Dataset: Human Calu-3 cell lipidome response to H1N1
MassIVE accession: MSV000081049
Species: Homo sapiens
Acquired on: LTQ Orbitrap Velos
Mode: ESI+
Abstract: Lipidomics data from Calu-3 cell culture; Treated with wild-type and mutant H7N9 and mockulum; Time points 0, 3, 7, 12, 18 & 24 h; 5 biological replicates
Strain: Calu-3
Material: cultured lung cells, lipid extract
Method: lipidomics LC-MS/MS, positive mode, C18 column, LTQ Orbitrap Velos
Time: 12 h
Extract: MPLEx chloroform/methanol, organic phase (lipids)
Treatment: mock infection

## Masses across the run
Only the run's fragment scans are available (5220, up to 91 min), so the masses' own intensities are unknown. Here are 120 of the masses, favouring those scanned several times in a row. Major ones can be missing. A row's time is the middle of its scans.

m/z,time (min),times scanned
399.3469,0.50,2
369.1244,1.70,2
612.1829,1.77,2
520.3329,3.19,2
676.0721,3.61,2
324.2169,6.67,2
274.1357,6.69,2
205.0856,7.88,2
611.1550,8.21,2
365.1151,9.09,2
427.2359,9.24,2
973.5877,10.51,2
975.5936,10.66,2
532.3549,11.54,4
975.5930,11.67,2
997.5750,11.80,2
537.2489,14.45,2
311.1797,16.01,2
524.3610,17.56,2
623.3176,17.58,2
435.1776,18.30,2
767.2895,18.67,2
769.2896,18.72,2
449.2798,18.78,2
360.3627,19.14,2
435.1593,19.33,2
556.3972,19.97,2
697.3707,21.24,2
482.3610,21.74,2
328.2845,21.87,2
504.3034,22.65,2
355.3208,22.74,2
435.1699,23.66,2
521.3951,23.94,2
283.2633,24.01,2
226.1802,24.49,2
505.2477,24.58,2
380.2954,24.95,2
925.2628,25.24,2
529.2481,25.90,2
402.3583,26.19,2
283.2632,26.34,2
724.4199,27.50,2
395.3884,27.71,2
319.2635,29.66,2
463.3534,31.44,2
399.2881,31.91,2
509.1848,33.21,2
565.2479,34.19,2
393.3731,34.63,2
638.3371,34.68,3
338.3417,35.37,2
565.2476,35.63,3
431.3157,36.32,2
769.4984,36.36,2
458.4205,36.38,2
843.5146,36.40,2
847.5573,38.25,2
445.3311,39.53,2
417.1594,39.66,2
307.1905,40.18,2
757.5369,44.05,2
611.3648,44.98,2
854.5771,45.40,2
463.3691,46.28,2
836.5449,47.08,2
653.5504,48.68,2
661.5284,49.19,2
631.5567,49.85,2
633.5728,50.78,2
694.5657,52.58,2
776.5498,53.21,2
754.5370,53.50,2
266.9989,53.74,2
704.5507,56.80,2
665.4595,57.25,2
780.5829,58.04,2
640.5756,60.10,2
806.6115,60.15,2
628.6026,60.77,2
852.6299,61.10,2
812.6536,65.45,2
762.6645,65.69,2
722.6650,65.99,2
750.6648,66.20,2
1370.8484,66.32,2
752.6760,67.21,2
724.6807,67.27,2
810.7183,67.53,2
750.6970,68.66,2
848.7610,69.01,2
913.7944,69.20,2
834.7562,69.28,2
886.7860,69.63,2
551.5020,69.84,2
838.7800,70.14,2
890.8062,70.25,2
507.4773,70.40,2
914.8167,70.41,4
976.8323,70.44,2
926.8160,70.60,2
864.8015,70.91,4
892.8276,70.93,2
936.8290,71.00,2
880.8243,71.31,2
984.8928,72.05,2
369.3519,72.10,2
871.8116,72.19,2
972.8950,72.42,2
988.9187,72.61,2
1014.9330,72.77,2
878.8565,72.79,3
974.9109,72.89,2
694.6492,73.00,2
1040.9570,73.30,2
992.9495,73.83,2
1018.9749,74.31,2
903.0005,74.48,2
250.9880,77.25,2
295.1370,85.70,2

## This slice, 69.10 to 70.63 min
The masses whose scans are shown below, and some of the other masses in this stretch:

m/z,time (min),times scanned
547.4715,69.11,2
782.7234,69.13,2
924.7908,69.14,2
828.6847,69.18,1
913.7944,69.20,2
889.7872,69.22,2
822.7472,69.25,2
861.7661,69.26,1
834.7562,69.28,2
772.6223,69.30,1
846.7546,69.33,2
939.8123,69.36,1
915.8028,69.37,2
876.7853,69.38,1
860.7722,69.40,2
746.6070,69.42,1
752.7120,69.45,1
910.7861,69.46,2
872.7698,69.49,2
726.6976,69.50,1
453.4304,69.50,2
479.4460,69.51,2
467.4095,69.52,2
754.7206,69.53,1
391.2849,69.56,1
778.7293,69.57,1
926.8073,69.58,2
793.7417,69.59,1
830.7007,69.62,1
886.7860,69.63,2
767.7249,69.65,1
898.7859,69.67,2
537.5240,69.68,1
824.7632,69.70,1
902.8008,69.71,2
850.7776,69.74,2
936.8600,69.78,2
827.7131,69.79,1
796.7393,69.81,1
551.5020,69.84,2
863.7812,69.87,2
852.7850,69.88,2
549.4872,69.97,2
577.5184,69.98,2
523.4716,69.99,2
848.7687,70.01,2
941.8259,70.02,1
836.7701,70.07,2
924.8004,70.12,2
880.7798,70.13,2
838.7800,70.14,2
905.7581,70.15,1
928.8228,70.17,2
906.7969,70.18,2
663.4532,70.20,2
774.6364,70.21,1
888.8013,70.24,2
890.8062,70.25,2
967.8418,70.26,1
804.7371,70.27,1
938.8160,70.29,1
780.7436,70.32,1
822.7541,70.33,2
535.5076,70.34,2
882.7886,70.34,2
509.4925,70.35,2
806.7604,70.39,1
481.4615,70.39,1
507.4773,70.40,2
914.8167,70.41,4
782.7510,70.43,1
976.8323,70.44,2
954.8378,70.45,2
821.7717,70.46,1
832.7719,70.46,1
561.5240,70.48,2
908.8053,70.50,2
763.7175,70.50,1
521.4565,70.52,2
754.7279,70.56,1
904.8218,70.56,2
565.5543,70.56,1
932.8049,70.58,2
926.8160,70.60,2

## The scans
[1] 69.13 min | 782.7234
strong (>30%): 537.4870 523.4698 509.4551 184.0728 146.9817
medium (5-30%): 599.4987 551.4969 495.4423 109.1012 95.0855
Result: Lipid: TG 45:0 (C48H92O6, [M+NH4]+).
Peak formulas, by exact mass: m/z 537.4870 C34H65O4+; m/z 523.4698 C33H63O4+; m/z 509.4551 C32H61O4+; m/z 495.4423 C31H59O4+; m/z 109.1012 C8H13+; m/z 95.0855 C7H11+

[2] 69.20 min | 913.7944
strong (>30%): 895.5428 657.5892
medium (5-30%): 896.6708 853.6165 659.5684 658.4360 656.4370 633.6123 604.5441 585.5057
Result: Ion formula probably C57H105N2O6+. Another ion of the same compound would help confirm this.

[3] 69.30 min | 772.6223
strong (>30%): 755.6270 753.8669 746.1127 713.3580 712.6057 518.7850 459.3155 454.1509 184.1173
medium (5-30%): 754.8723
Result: Ion formula probably C44H87NO7P+.

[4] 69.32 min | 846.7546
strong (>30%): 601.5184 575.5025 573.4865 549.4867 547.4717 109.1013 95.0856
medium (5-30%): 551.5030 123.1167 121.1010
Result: triacylglycerol; TG 50:3; C53H96O6; [M+NH4]+.
Peak formulas, by exact mass: m/z 601.5184 C39H69O4+; m/z 575.5025 C37H67O4+; m/z 573.4865 C37H65O4+; m/z 551.5030 C35H67O4+; m/z 549.4867 C35H65O4+; m/z 547.4717 C35H63O4+; m/z 123.1167 C9H15+; m/z 121.1010 C9H13+; m/z 109.1013 C8H13+; m/z 95.0856 C7H11+

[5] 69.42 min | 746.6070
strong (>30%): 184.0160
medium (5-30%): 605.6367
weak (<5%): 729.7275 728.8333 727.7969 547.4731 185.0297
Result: Ion formula probably C42H85NO7P+. A better scan would help confirm this.
Peak formulas, by exact mass: m/z 184.0160 C7H7NO3P+

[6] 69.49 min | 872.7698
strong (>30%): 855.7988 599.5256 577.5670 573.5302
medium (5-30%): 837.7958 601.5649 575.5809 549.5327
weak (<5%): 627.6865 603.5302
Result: Ion formula probably C55H102NO6+.

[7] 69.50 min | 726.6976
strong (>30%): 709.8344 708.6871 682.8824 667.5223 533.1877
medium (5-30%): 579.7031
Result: Ion formula probably C45H92NO5+.

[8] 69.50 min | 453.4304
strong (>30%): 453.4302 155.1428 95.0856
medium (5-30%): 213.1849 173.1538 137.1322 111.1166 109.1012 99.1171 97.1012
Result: Ion formula probably C29H57O3+.
Peak formulas, by exact mass: m/z 453.4302 precursor; m/z 213.1849 C13H25O2+; m/z 173.1538 C10H21O2+; m/z 155.1428 C10H19O+; m/z 137.1322 C10H17+; m/z 111.1166 C8H15+; m/z 109.1012 C8H13+; m/z 99.1171 C7H15+; m/z 97.1012 C7H13+; m/z 95.0856 C7H11+

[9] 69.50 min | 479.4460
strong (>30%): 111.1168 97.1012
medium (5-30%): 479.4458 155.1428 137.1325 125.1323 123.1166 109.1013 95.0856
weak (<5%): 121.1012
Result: Ion formula probably C31H59O3+.
Peak formulas, by exact mass: m/z 479.4458 precursor; m/z 155.1428 C10H19O+; m/z 137.1325 C10H17+; m/z 125.1323 C9H17+; m/z 123.1166 C9H15+; m/z 121.1012 C9H13+; m/z 111.1168 C8H15+; m/z 109.1013 C8H13+; m/z 97.1012 C7H13+; m/z 95.0856 C7H11+

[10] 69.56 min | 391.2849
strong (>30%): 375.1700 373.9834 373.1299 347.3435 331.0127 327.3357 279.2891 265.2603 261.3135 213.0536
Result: Ion formula probably C24H39O4+. A better scan would help confirm this.

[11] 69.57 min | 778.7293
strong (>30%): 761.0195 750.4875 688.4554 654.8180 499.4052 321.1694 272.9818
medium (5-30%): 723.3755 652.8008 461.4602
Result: Ion formula probably C49H96NO5+. A better scan would help confirm this.

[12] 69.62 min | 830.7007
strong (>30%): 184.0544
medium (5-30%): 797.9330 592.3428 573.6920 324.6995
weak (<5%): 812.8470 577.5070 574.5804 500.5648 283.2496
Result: Ion formula probably C48H97NO7P+. A better scan would help confirm this. Much of the strong signal is not assigned to this ion.

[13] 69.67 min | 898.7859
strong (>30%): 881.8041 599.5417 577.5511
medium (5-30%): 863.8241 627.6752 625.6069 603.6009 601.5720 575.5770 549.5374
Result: Ion formula probably C57H104NO6+.

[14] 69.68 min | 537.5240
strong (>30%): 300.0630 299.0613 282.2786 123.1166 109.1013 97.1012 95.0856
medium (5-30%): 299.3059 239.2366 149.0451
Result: Small ions: 123.1166 C9H15+, 109.1013 C8H13+, 97.1012 C7H13+, 95.0856 C7H11+. Formula: undetermined. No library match.

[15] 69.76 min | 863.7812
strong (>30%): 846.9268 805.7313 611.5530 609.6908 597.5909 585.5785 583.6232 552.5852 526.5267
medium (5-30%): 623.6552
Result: Ion formula probably C53H103N2O6+. Another ion of the same compound would help confirm this.

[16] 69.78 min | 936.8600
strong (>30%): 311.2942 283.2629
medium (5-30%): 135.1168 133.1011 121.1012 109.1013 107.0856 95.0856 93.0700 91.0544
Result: Small ions: 135.1168 C10H15+, 133.1011 C10H13+, 121.1012 C9H13+, 109.1013 C8H13+, 107.0856 C8H11+, 95.0856 C7H11+, 93.0700 C7H9+, 91.0544 C7H7+. Formula: undetermined. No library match.

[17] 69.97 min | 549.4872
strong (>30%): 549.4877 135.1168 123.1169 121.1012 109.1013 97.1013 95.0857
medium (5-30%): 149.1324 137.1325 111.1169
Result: The ion is C35H65O4+. Class: Glycerolipids.
Peak formulas, by exact mass: m/z 549.4877 precursor; m/z 149.1324 C11H17+; m/z 137.1325 C10H17+; m/z 135.1168 C10H15+; m/z 123.1169 C9H15+; m/z 121.1012 C9H13+; m/z 111.1169 C8H15+; m/z 109.1013 C8H13+; m/z 97.1013 C7H13+; m/z 95.0857 C7H11+

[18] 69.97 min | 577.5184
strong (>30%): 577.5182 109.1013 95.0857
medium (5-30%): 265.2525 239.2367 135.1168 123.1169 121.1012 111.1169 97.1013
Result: The ion is C37H69O4+. Class: Glycerolipids.
Peak formulas, by exact mass: m/z 577.5182 precursor; m/z 265.2525 C18H33O+; m/z 239.2367 C16H31O+; m/z 135.1168 C10H15+; m/z 123.1169 C9H15+; m/z 121.1012 C9H13+; m/z 111.1169 C8H15+; m/z 109.1013 C8H13+; m/z 97.1013 C7H13+; m/z 95.0857 C7H11+

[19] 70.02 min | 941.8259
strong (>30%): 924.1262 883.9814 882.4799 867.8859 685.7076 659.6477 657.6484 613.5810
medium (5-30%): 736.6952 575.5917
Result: Ion formula probably C59H109N2O6+. Another ion of the same compound would help confirm this.

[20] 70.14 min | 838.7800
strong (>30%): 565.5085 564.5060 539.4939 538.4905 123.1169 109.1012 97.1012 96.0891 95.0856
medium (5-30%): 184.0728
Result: Small ions: 123.1169 C9H15+, 109.1012 C8H13+, 97.1012 C7H13+, 95.0856 C7H11+. Formula: undetermined. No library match.

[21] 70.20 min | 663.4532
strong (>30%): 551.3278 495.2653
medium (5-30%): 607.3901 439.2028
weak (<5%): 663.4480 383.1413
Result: C42H63O4P, seen as [M+H]+. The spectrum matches Tris(2,4-di-tert-butylphenyl)phosphate, c1c(C(C)(C)C)ccc(OP(=O)(Oc2ccc(C(C)(C)C)cc2C(C)(C)C)Oc2ccc(C(C)(C)C)cc2C(C)(C)C)c1C(C)(C)C (MSI level 2). Compound class: Organic phosphoric acids and derivatives.
Peak formulas, by exact mass: m/z 663.4480 precursor; m/z 607.3901 C38H56O4P+ (loss of C4H8); m/z 551.3278 C34H48O4P+ (loss of C8H16); m/z 495.2653 C30H40O4P+ (loss of C12H24); m/z 439.2028 C26H32O4P+; m/z 383.1413 C22H24O4P+

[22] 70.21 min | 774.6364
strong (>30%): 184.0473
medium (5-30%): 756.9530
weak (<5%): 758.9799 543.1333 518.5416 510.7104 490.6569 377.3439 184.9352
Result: Ion formula probably C44H89NO7P+. Much of the strong signal is not assigned to this ion.

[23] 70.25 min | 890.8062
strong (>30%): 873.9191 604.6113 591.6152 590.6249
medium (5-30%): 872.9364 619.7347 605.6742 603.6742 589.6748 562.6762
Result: Ion formula probably C56H106NO6+. What was isolated is the M+2 isotope of that ion.

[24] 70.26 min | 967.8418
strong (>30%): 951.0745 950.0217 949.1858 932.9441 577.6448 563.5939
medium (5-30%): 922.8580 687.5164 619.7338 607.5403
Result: Ion formula probably C61H111N2O6+. Another ion of the same compound would help confirm this.

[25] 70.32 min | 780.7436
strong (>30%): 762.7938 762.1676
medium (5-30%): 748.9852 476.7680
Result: Ion formula probably C49H98NO5+.

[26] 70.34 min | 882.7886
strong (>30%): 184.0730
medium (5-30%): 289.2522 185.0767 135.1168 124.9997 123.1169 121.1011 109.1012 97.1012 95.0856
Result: Small ions: 135.1168 C10H15+, 123.1169 C9H15+, 121.1011 C9H13+, 109.1012 C8H13+, 97.1012 C7H13+, 95.0856 C7H11+. Formula: undetermined. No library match.

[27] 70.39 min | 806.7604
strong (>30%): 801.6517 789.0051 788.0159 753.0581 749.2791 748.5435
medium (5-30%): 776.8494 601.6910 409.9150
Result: Ion formula probably C51H100NO5+. Much of the strong signal is not assigned to this ion.

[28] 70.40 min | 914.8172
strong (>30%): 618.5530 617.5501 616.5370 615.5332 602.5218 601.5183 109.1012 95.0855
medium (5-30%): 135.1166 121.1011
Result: triacylglycerol; TG 55:4; C58H104O6; [M+NH4]+.
Peak formulas, by exact mass: m/z 617.5501 C40H73O4+; m/z 615.5332 C40H71O4+; m/z 601.5183 C39H69O4+; m/z 135.1166 C10H15+; m/z 121.1011 C9H13+; m/z 109.1012 C8H13+; m/z 95.0855 C7H11+

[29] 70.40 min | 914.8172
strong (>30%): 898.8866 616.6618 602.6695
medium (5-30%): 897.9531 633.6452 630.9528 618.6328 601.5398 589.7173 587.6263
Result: Ion formula probably C58H108NO6+.

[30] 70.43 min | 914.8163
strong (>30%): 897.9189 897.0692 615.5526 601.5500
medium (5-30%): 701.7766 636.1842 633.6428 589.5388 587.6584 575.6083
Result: Ion formula probably C58H108NO6+.

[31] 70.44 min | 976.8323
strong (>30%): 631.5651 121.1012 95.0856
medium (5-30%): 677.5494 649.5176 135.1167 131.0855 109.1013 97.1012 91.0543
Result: triacylglycerol; TG 60:8; C63H106O6; [M+NH4]+.
Peak formulas, by exact mass: m/z 677.5494 C45H73O4+; m/z 649.5176 C43H69O4+; m/z 631.5651 C41H75O4+; m/z 135.1167 C10H15+; m/z 131.0855 C10H11+; m/z 121.1012 C9H13+; m/z 109.1013 C8H13+; m/z 97.1012 C7H13+; m/z 95.0856 C7H11+; m/z 91.0543 C7H7+

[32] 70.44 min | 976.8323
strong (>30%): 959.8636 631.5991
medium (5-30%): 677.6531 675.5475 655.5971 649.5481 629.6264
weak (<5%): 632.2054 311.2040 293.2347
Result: Ion formula probably C63H110NO6+.
Peak formulas, by exact mass: m/z 631.5991 C42H79O3+

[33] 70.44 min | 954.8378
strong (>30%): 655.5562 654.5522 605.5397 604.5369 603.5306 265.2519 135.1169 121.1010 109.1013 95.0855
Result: The ion is C61H110NO6+. Class: Glycerolipids. What was isolated is the M+2 isotope of that ion.

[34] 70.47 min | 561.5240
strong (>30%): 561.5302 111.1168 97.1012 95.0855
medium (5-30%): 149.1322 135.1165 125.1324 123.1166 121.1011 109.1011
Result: Candidate ion formulas, none certain: C37H69O3+ 0.87. Under C37H69O3+: peaks explained: 149.1322 C11H17+, 135.1165 C10H15+, 125.1324 C9H17+, 123.1166 C9H15+, 121.1011 C9H13+, 111.1168 C8H15+, 109.1011 C8H13+, 97.1012 C7H13+, 95.0855 C7H11+. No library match.

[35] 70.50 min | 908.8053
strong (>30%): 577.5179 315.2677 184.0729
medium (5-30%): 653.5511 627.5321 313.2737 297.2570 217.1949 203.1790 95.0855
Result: Small ions: 95.0855 C7H11+. Formula: undetermined. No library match.

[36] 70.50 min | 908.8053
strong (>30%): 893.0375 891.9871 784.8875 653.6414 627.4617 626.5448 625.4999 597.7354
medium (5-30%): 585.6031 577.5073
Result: Ion formula probably C59H106NO5+. A better scan would help confirm this.

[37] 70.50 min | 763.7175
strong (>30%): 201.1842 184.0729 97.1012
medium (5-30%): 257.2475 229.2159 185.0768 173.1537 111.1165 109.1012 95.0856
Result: Small ions: 173.1537 C10H21O2+, 111.1165 C8H15+, 109.1012 C8H13+, 97.1012 C7H13+, 95.0856 C7H11+. Formula: undetermined. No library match.

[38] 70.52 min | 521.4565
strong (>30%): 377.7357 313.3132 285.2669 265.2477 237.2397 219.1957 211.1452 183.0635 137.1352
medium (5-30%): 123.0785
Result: The ion is C33H61O4+. A better scan would help confirm this.

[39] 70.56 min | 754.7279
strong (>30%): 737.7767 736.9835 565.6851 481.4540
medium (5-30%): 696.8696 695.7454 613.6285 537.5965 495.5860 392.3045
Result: Ion formula probably C47H96NO5+. Much of the strong signal is not assigned to this ion.

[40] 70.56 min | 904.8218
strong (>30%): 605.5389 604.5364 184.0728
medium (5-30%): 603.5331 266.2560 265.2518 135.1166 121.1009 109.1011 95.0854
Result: Small ions: 135.1166 C10H15+, 121.1009 C9H13+, 109.1011 C8H13+, 95.0854 C7H11+. Formula: undetermined. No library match.

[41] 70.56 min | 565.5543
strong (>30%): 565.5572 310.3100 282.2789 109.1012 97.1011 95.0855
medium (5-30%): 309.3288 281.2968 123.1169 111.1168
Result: Small ions: 123.1169 C9H15+, 111.1168 C8H15+, 109.1012 C8H13+, 97.1011 C7H13+, 95.0855 C7H11+. Formula: undetermined. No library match.

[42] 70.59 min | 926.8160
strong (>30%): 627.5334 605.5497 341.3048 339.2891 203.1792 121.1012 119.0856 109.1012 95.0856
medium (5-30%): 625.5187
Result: [M+NH4]+ of TG 56:5, C59H104O6 (rule-based lipid annotation).
Peak formulas, by exact mass: m/z 627.5334 C41H71O4+; m/z 625.5187 C41H69O4+; m/z 605.5497 C39H73O4+; m/z 341.3048 C21H41O3+; m/z 339.2891 C21H39O3+; m/z 203.1792 C15H23+; m/z 121.1012 C9H13+; m/z 119.0856 C9H11+; m/z 109.1012 C8H13+; m/z 95.0856 C7H11+

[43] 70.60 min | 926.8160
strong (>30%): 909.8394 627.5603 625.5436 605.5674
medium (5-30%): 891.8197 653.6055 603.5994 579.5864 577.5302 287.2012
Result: Ion formula probably C59H108NO6+.
Peak formulas, by exact mass: m/z 653.6055 C41H81O5+; m/z 627.5603 C41H73NO3+•; m/z 625.5436 C41H71NO3+•; m/z 605.5674 C43H73O+; m/z 579.5864 C42H75+; m/z 287.2012 C19H27O2+

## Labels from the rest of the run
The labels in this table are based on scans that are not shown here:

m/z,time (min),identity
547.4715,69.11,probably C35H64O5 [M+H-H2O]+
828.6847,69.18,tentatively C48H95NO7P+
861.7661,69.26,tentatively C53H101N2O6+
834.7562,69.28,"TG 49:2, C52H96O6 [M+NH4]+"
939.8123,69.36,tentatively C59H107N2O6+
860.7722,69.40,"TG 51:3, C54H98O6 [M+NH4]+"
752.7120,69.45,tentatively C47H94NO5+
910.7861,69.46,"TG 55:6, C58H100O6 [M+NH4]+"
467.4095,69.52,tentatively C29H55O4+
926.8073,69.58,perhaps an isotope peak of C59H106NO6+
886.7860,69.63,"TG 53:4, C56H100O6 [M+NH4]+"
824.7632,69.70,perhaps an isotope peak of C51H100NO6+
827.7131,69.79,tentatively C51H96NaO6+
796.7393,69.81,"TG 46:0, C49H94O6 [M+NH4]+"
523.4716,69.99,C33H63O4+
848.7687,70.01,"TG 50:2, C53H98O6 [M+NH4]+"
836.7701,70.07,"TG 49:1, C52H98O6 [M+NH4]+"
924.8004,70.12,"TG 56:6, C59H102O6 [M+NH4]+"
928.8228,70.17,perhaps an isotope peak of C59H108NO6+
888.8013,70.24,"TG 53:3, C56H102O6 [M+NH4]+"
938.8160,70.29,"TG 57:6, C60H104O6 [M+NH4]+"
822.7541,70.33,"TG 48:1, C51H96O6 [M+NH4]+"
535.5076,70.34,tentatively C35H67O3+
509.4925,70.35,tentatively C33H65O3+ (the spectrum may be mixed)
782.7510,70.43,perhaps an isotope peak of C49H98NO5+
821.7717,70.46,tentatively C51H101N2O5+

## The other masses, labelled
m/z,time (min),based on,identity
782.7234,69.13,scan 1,"TG 45:0, C48H92O6 [M+NH4]+"
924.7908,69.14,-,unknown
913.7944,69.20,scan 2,tentatively C57H105N2O6+
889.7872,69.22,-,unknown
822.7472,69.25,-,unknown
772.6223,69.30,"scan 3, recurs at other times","tentatively C44H87NO7P+ (perhaps background, or a peak's tail)"
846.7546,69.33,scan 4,"TG 50:3, C53H96O6 [M+NH4]+"
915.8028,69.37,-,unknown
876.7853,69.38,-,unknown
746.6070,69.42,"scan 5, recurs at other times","tentatively C42H85NO7P+ (perhaps background, or a peak's tail)"
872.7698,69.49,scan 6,tentatively C55H102NO6+
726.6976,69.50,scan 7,tentatively C45H92NO5+
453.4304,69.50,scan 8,tentatively C29H57O3+
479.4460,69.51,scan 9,tentatively C31H59O3+
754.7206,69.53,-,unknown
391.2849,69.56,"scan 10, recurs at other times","tentatively C24H39O4+ (perhaps background, or a peak's tail)"
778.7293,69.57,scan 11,tentatively C49H96NO5+
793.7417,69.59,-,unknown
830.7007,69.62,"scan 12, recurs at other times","tentatively C48H97NO7P+ (the spectrum may be mixed) (perhaps background, or a peak's tail)"
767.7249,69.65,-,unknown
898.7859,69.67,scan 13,tentatively C57H104NO6+
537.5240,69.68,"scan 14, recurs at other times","unknown (perhaps background, or a peak's tail)"
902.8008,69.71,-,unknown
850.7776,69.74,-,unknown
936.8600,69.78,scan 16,unknown
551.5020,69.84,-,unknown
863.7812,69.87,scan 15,tentatively C53H103N2O6+
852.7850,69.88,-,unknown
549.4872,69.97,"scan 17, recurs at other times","C35H65O4+ (perhaps background, or a peak's tail)"
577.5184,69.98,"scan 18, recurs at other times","C37H69O4+ (perhaps background, or a peak's tail)"
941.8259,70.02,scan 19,tentatively C59H109N2O6+
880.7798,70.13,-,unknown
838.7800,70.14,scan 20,unknown
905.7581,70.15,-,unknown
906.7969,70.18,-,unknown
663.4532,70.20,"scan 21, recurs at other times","putatively Tris(2,4-di-tert-butylphenyl)phosphate, C42H63O4P [M+H]+, usually a lab contaminant (perhaps background, or a peak's tail)"
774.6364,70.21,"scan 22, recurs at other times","tentatively C44H89NO7P+ (the spectrum may be mixed) (perhaps background, or a peak's tail)"
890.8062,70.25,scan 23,perhaps an isotope peak of C56H106NO6+
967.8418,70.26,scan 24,tentatively C61H111N2O6+
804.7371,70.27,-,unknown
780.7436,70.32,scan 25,tentatively C49H98NO5+
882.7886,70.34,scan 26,unknown
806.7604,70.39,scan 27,tentatively C51H100NO5+ (the spectrum may be mixed)
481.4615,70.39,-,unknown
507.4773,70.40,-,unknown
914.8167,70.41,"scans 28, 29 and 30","TG 55:4, C58H104O6 [M+NH4]+"
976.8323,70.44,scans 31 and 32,"TG 60:8, C63H106O6 [M+NH4]+"
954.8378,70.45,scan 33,perhaps an isotope peak of C61H110NO6+
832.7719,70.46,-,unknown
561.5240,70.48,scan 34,unknown
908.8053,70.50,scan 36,tentatively C59H106NO5+
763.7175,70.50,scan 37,unknown
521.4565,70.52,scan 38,probably C33H61O4+
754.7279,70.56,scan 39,tentatively C47H96NO5+ (the spectrum may be mixed)
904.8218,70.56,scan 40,unknown
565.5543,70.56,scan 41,unknown
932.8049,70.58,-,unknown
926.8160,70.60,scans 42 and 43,"TG 56:5, C59H104O6 [M+NH4]+"